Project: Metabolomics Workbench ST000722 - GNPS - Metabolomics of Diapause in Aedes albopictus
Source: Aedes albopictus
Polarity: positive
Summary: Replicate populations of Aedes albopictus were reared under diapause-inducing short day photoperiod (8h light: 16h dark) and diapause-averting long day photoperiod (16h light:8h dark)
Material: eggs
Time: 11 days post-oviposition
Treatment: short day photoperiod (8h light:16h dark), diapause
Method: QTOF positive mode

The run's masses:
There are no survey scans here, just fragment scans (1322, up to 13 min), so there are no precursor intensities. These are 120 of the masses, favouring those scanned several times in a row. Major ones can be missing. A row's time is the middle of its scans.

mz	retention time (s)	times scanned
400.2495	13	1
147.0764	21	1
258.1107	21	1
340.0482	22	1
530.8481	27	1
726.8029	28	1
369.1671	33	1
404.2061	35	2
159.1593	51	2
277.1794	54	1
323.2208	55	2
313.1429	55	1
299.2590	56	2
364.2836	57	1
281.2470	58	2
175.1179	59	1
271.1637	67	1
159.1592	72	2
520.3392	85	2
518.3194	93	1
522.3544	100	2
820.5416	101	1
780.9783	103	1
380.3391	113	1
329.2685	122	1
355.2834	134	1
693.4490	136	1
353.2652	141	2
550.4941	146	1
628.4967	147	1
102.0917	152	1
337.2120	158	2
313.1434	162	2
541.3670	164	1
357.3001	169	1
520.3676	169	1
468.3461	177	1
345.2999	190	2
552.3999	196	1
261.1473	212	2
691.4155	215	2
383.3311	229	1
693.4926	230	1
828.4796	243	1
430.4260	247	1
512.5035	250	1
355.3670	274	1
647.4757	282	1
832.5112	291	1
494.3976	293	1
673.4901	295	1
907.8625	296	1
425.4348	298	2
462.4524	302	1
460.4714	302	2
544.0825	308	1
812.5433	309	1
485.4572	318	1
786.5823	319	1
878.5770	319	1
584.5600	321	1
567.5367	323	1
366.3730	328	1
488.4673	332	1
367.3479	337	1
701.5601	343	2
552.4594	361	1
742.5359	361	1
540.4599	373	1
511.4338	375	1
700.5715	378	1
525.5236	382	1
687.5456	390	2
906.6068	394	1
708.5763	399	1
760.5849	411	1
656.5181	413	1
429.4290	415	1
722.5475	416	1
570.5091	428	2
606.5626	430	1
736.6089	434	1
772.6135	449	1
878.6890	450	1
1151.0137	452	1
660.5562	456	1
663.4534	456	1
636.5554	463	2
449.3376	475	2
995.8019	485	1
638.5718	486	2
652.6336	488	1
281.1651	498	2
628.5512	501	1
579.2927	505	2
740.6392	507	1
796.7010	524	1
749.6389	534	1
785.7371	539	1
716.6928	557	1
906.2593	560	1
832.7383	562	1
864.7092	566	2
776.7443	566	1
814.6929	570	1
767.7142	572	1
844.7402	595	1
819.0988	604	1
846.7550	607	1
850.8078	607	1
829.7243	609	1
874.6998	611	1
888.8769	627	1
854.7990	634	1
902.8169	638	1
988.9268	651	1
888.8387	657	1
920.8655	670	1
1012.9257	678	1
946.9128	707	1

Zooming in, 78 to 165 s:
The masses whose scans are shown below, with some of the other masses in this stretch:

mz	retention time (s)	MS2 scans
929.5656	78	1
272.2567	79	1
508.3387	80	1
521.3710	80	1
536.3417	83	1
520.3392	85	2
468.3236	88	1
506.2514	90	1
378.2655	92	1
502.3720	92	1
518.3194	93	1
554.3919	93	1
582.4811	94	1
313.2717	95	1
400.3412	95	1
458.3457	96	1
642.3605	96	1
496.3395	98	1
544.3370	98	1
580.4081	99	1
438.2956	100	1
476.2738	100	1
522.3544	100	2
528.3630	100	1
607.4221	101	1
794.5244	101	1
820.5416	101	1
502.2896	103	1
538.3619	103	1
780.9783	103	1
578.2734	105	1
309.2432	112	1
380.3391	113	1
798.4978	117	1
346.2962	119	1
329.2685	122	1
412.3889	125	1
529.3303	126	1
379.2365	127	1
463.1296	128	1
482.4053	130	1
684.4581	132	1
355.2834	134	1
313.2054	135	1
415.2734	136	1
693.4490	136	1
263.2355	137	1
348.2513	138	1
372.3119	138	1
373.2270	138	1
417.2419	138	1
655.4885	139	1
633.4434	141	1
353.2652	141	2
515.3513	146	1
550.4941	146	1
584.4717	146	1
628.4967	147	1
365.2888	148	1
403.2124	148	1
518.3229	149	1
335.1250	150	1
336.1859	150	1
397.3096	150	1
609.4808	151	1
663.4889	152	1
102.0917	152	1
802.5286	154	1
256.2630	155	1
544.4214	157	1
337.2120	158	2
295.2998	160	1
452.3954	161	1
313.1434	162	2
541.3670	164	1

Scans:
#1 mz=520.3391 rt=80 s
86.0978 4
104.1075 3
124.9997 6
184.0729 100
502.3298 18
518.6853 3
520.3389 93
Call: lysophosphatidylcholine; LPC 18:2; C26H50NO7P; [M+H]+. Double-bond position and branching are not determined.
Peak formulas, by exact mass:
- 124.9997 = C2H6O4P+
- 184.0729 = C5H15NO4P+
- 502.3298 = C26H49NO6P+ (loss of H2O)
- 520.3389 = precursor

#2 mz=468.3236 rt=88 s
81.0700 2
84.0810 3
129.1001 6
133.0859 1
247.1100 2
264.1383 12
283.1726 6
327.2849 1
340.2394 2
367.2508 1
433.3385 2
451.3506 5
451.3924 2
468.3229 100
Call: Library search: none. No confident formula. Low-mass fragments fit 133.0859 C6H13O3+, 84.0810 C5H10N+, 81.0700 C6H9+. Often a marker: 84.0810 (lysine or pipecolate immonium); isomers are possible.

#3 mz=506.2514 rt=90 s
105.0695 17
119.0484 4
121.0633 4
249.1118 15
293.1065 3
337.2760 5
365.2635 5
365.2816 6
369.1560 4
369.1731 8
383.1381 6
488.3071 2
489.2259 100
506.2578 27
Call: Tentative composition C30H36NO6+. Confidence 0.57.
Peak formulas, by exact mass:
- 105.0695 = C8H9+
- 119.0484 = C8H7O+
- 249.1118 = C14H17O4+
- 489.2259 = C30H33O6+ (loss of NH3)
- 506.2578 = precursor

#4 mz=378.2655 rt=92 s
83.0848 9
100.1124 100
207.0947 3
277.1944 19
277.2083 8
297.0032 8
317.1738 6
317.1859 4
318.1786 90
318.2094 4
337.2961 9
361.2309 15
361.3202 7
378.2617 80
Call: Tentative composition C22H36NO4+. This scan alone may not settle the call. Confidence 0.66.
Peak formulas, by exact mass:
- 83.0848 = C6H11+
- 100.1124 = C6H14N+
- 277.1944 = C21H25+
- 378.2617 = precursor

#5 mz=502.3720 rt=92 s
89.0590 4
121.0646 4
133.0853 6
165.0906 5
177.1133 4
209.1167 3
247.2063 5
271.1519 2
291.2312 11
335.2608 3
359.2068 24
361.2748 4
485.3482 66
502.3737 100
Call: Likely formula C27H48O7 ([M+NH4]+, ion C27H52NO7+). Confidence 0.90. Class: Benzene and substituted derivatives.
Ranked candidates for C27H48O7 [M+NH4]+:
- CCCCCCC(C)(C)c1ccc(OCCOCCOCCOCCOCCOCCO)cc1 0.13
- CCCCCCCCCc1ccc(OCCOCCOCCOCCOCCOCCO)cc1 0.12
- other 0.75
Peak formulas, by exact mass:
- 121.0646 = C8H9O+
- 165.0906 = C10H13O2+
- 247.2063 = C17H27O+
- 359.2068 = C18H31O7+ (loss of C9H21N)
- 485.3482 = C27H49O7+ (loss of NH3)
- 502.3737 = precursor

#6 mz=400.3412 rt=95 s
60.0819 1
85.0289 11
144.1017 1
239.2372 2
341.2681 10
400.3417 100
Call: Composition C23H46NO4+; not identified further. Confidence 1.00. Class: Fatty Acyls.
Peak formulas, by exact mass:
- 85.0289 = C4H5O2+
- 144.1017 = C7H14NO2+
- 239.2372 = C16H31O+ (loss of C7H15NO3)
- 341.2681 = C20H37O4+ (loss of C3H9N)
- 400.3417 = precursor

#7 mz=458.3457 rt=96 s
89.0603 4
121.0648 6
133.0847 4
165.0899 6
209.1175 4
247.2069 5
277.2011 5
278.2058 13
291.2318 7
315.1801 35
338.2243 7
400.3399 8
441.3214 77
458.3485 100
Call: Likely formula C25H44O6 ([M+NH4]+, ion C25H48NO6+). Confidence 0.96. Class: Benzene and substituted derivatives.
Ranked candidates for C25H44O6 [M+NH4]+:
- CCCCCCC(C)(C)c1ccc(OCCOCCOCCOCCOCCO)cc1 0.50
- CCCCCCCCCc1ccc(OCCOCCOCCOCCOCCO)cc1 0.06
- CCC(C)CCC(CC)c1ccc(OCCOCCOCCOCCOCCO)cc1 0.04
- CCCCCC(C)(CC)c1ccc(OCCOCCOCCOCCOCCO)cc1 0.04
- other 0.36
Peak formulas, by exact mass:
- 121.0648 = C8H9O+
- 165.0899 = C10H13O2+
- 209.1175 = C12H17O3+
- 277.2011 = C14H29O5+ (loss of C11H19NO)
- 315.1801 = C16H27O6+ (loss of C9H21N)
- 400.3399 = C23H46NO4+ (loss of C2H2O2)
- 441.3214 = C25H45O6+ (loss of NH3)
- 458.3485 = precursor

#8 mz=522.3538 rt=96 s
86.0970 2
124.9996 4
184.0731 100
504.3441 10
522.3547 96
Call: Composition C26H53NO7P+; not identified further. Confidence 1.00. Class: Glycerophospholipids.
Peak formulas, by exact mass:
- 124.9996 = C2H6O4P+
- 184.0731 = C5H15NO4P+
- 504.3441 = C26H51NO6P+ (loss of H2O)
- 522.3547 = precursor

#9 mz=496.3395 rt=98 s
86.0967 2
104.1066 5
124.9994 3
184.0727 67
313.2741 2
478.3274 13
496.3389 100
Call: Fragments are those of a lysophosphatidylcholine. Mass fits LPC 16:0, C24H50NO7P, as [M+H]+.
Peak formulas, by exact mass:
- 104.1066 = C5H14NO+
- 124.9994 = C2H6O4P+
- 184.0727 = C5H15NO4P+
- 478.3274 = C24H49NO6P+ (loss of H2O)
- 496.3389 = precursor

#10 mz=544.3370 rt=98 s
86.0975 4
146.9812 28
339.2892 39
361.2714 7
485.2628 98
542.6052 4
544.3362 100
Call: Composition C26H52NNaO7P+; not identified further. Confidence 1.00. Class: Glycerophospholipids.
Peak formulas, by exact mass:
- 146.9812 = C2H5NaO4P+
- 339.2892 = C21H39O3+
- 485.2628 = C23H43NaO7P+ (loss of C3H9N)
- 544.3362 = precursor

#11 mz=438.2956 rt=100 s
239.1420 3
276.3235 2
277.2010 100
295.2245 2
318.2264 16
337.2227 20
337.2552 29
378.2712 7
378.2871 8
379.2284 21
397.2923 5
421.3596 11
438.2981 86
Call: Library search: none. Ranked ion formulas (unconfirmed): C23H40N3O5+ 0.18.

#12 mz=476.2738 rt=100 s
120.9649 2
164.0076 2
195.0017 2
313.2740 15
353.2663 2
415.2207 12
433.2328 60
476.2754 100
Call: C21H44NO7P, seen as [M+Na]+: LPE 16:0. Compound class: lysophosphatidylethanolamine.
Peak formulas, by exact mass:
- 164.0076 = C2H8NNaO4P+
- 195.0017 = C3H9NaO6P+
- 313.2740 = C19H37O3+ (loss of C2H7NNaO4P)
- 353.2663 = C19H38NaO4+ (loss of C2H6NO3P)
- 415.2207 = C19H37NaO6P+ (loss of C2H7NO)
- 433.2328 = C19H39NaO7P+ (loss of C2H5N)
- 476.2754 = precursor

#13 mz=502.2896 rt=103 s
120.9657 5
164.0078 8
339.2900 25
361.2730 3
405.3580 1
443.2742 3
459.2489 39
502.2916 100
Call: Level 3: C23H46NO7P | [M+Na]+ | LPE 18:1 or isomer. Class: lysophosphatidylethanolamine.
Peak formulas, by exact mass:
- 164.0078 = C2H8NNaO4P+
- 339.2900 = C21H39O3+ (loss of C2H7NNaO4P)
- 459.2489 = C21H41NaO7P+ (loss of C2H5N)
- 502.2916 = precursor

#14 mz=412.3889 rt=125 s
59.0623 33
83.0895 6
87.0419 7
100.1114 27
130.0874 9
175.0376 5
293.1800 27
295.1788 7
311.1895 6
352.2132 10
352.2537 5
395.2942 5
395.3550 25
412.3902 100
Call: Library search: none. No confident formula. Low-mass fragments fit 100.1114 C6H14N+.

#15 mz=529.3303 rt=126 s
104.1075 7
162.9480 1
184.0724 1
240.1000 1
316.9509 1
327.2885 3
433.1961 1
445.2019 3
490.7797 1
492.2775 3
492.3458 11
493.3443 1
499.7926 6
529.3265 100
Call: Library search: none. No confident formula. Low-mass fragments fit 104.1075 C5H14NO+. Often a marker: 104.1075 (choline); isomers are possible.

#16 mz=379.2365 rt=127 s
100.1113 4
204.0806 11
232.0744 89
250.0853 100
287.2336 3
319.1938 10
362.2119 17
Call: C24H27NO2, seen as [M+NH4]+; assigned to Octocrylene, CCCCC(CC)COC(=O)C(C#N)=C(c1ccccc1)c1ccccc1. Confidence 0.93. Class: Benzene and substituted derivatives.
Ranked candidates for C24H27NO2 [M+NH4]+:
- Octocrylene, CCCCC(CC)COC(=O)C(C#N)=C(c1ccccc1)c1ccccc1 0.93
- other 0.07
Peak formulas, by exact mass:
- 204.0806 = C15H10N+ (piece *C(C#N)=C(c1ccccc1)c1ccccc1)
- 250.0853 = C16H12NO2+ (piece *OC(=O)C(C#N)=C(c1ccccc1)c1ccccc1)
- 362.2119 = C24H28NO2+ (loss of NH3)

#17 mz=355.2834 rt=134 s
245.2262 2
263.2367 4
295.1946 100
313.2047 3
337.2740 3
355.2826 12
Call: Composition C21H39O4+; not identified further. Another ion of the same compound would help confirm this. Some main peaks are unassigned, so the spectrum may be mixed.

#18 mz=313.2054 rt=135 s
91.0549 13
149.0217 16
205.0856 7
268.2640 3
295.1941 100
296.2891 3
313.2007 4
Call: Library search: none. Ranked ion formulas (unconfirmed): C15H29N4OS+ 0.09. Mass differences fit H2O to 295.1941. Low-mass fragments fit 91.0549 C7H7+.

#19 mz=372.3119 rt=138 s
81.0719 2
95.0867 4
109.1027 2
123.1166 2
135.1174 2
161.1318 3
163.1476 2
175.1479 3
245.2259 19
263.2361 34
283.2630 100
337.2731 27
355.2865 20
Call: [M+NH4]+ of MG 18:2, C21H38O4. Confidence 0.92.
Peak formulas, by exact mass:
- 245.2259 = C18H29+
- 263.2361 = C18H31O+
- 283.2630 = C18H35O2+ (loss of C3H7NO2)
- 337.2731 = C21H37O3+ (loss of H2O + NH3)

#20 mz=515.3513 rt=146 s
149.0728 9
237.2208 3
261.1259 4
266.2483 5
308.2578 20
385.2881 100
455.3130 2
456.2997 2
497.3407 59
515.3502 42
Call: Likely formula C27H50N2O5S ([M+H]+, ion C27H51N2O5S+). Confidence 0.90. Class: Fatty Acyls.
Ranked candidates for C27H50N2O5S [M+H]+:
- CCCCCCC=CCCCCCCCC(=O)SCCNC(=O)CCNC(=O)C(O)C(C)(C)CO (in silico) 0.17
- other 0.83
Peak formulas, by exact mass:
- 266.2483 = C17H32NO+
- 308.2578 = C19H34NO2+
- 385.2881 = C21H41N2O2S+ (loss of C6H10O3)
- 497.3407 = C27H49N2O4S+ (loss of H2O)
- 515.3502 = precursor

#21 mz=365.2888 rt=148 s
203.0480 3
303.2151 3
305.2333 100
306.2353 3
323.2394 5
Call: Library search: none. Ranked ion formulas (unconfirmed): C19H41O6+ 0.65. Top candidate: [M+H]+ of C19H40O6.

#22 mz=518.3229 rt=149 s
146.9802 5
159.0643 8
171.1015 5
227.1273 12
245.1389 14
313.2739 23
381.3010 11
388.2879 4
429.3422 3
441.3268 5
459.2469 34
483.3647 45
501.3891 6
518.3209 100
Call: Tentative composition C24H50NNaO7P+. Confidence 0.61. Class: Glycerophospholipids.
Peak formulas, by exact mass:
- 159.0643 = C7H11O4+
- 171.1015 = C9H15O3+
- 227.1273 = C12H19O4+
- 313.2739 = C19H37O3+
- 381.3010 = C23H41O4+
- 459.2469 = C21H41NaO7P+ (loss of C3H9N)
- 518.3209 = precursor

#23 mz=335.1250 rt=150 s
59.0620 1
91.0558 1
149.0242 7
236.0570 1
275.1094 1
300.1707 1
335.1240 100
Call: Tentative composition C19H20NaO4+. Another ion of the same compound would help confirm this.

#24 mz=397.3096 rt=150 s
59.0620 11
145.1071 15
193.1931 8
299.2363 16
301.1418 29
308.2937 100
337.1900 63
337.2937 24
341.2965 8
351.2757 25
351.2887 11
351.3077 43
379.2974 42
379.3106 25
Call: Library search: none. No confident formula. Mass differences fit H2O to 379.2974.

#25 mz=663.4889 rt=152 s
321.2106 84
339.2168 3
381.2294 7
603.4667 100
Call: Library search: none. Ranked ion formulas (unconfirmed): C36H73O6P2+ 0.21. Mass differences fit C2H4O2 to 603.4667.

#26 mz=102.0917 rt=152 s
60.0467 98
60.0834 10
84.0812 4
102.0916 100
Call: Tentative composition C5H12NO+.

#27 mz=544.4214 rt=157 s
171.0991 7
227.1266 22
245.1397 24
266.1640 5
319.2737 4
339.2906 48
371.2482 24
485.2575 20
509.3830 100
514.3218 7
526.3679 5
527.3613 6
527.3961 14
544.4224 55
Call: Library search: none. No confident formula. Mass differences fit NH3 to 527.3961, H2O + NH3 to 509.3830.

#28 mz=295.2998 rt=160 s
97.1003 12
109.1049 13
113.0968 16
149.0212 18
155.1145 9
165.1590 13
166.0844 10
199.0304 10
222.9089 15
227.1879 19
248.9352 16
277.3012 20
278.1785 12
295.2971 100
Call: Tentative composition C20H39O+. This spectrum alone may not be enough to confirm it.

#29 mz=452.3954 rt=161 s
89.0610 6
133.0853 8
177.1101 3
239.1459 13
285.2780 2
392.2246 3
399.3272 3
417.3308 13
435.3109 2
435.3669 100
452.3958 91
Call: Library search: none. No confident formula. Mass differences fit NH3 to 435.3669.

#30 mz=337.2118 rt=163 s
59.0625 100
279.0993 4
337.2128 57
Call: Tentative composition C18H29N2O4+.

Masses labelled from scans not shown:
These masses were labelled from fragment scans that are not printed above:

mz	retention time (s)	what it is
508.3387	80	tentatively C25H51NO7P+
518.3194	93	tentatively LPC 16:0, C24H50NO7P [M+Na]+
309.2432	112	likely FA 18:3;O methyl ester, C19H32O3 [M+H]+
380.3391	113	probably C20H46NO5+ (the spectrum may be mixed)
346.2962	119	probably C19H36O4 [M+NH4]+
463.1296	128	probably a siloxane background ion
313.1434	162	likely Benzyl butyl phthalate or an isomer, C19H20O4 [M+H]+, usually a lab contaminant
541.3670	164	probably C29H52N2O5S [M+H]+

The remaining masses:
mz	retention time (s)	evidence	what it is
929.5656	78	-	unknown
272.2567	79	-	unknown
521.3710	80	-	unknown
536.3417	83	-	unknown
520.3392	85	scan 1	LPC 18:2, C26H50NO7P [M+H]+
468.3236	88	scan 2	unknown
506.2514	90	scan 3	tentatively C30H36NO6+
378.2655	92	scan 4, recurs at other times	tentatively C22H36NO4+ (perhaps background, or a peak's tail)
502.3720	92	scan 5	probably C27H48O7 [M+NH4]+
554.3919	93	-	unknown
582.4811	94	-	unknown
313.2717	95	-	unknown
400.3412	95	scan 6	C23H46NO4+
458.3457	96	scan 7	probably C25H44O6 [M+NH4]+
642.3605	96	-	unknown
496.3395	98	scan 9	LPC 16:0, C24H50NO7P [M+H]+
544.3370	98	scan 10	C26H52NNaO7P+
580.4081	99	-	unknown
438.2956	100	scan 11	unknown
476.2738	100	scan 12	putatively LPE 16:0, C21H44NO7P [M+Na]+
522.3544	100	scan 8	C26H53NO7P+
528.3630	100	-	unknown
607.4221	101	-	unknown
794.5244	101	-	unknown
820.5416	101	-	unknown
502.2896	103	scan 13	tentatively LPE 18:1 or an isomer, C23H46NO7P [M+Na]+
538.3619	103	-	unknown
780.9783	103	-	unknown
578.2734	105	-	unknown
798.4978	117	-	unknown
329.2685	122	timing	probably [M+H]+ of the molecule that gives 346.2962 (C19H36O4)
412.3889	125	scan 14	unknown
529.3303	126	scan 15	unknown
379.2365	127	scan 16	Octocrylene, C24H27NO2 [M+NH4]+, usually a lab contaminant
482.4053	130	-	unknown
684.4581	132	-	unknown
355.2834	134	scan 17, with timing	probably [M+H]+ of the molecule that gives 372.3119 (MG 18:2)
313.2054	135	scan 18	unknown
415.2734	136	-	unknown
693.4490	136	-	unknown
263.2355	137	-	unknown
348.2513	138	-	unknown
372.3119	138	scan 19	MG 18:2, C21H38O4 [M+NH4]+
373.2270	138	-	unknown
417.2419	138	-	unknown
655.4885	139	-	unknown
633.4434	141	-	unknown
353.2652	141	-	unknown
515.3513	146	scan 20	probably C27H50N2O5S [M+H]+
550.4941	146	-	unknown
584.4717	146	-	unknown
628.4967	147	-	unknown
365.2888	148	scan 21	unknown
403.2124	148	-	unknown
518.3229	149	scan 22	tentatively C24H50NNaO7P+
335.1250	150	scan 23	tentatively C19H20NaO4+
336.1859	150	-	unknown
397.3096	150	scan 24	unknown
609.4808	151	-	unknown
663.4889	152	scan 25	unknown
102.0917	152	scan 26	tentatively C5H12NO+
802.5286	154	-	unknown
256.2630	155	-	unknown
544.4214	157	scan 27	unknown
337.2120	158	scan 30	tentatively C18H29N2O4+
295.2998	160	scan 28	tentatively C20H39O+
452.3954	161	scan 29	unknown

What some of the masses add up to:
- At 119 s, 2 masses probably come from one molecule, C19H36O4: 346.2962 [M+NH4]+ and 329.2685 [M+H]+.
- At 138 s, 2 masses probably come from one molecule, MG 18:2 (C21H38O4): 372.3119 [M+NH4]+ and 355.2834 [M+H]+.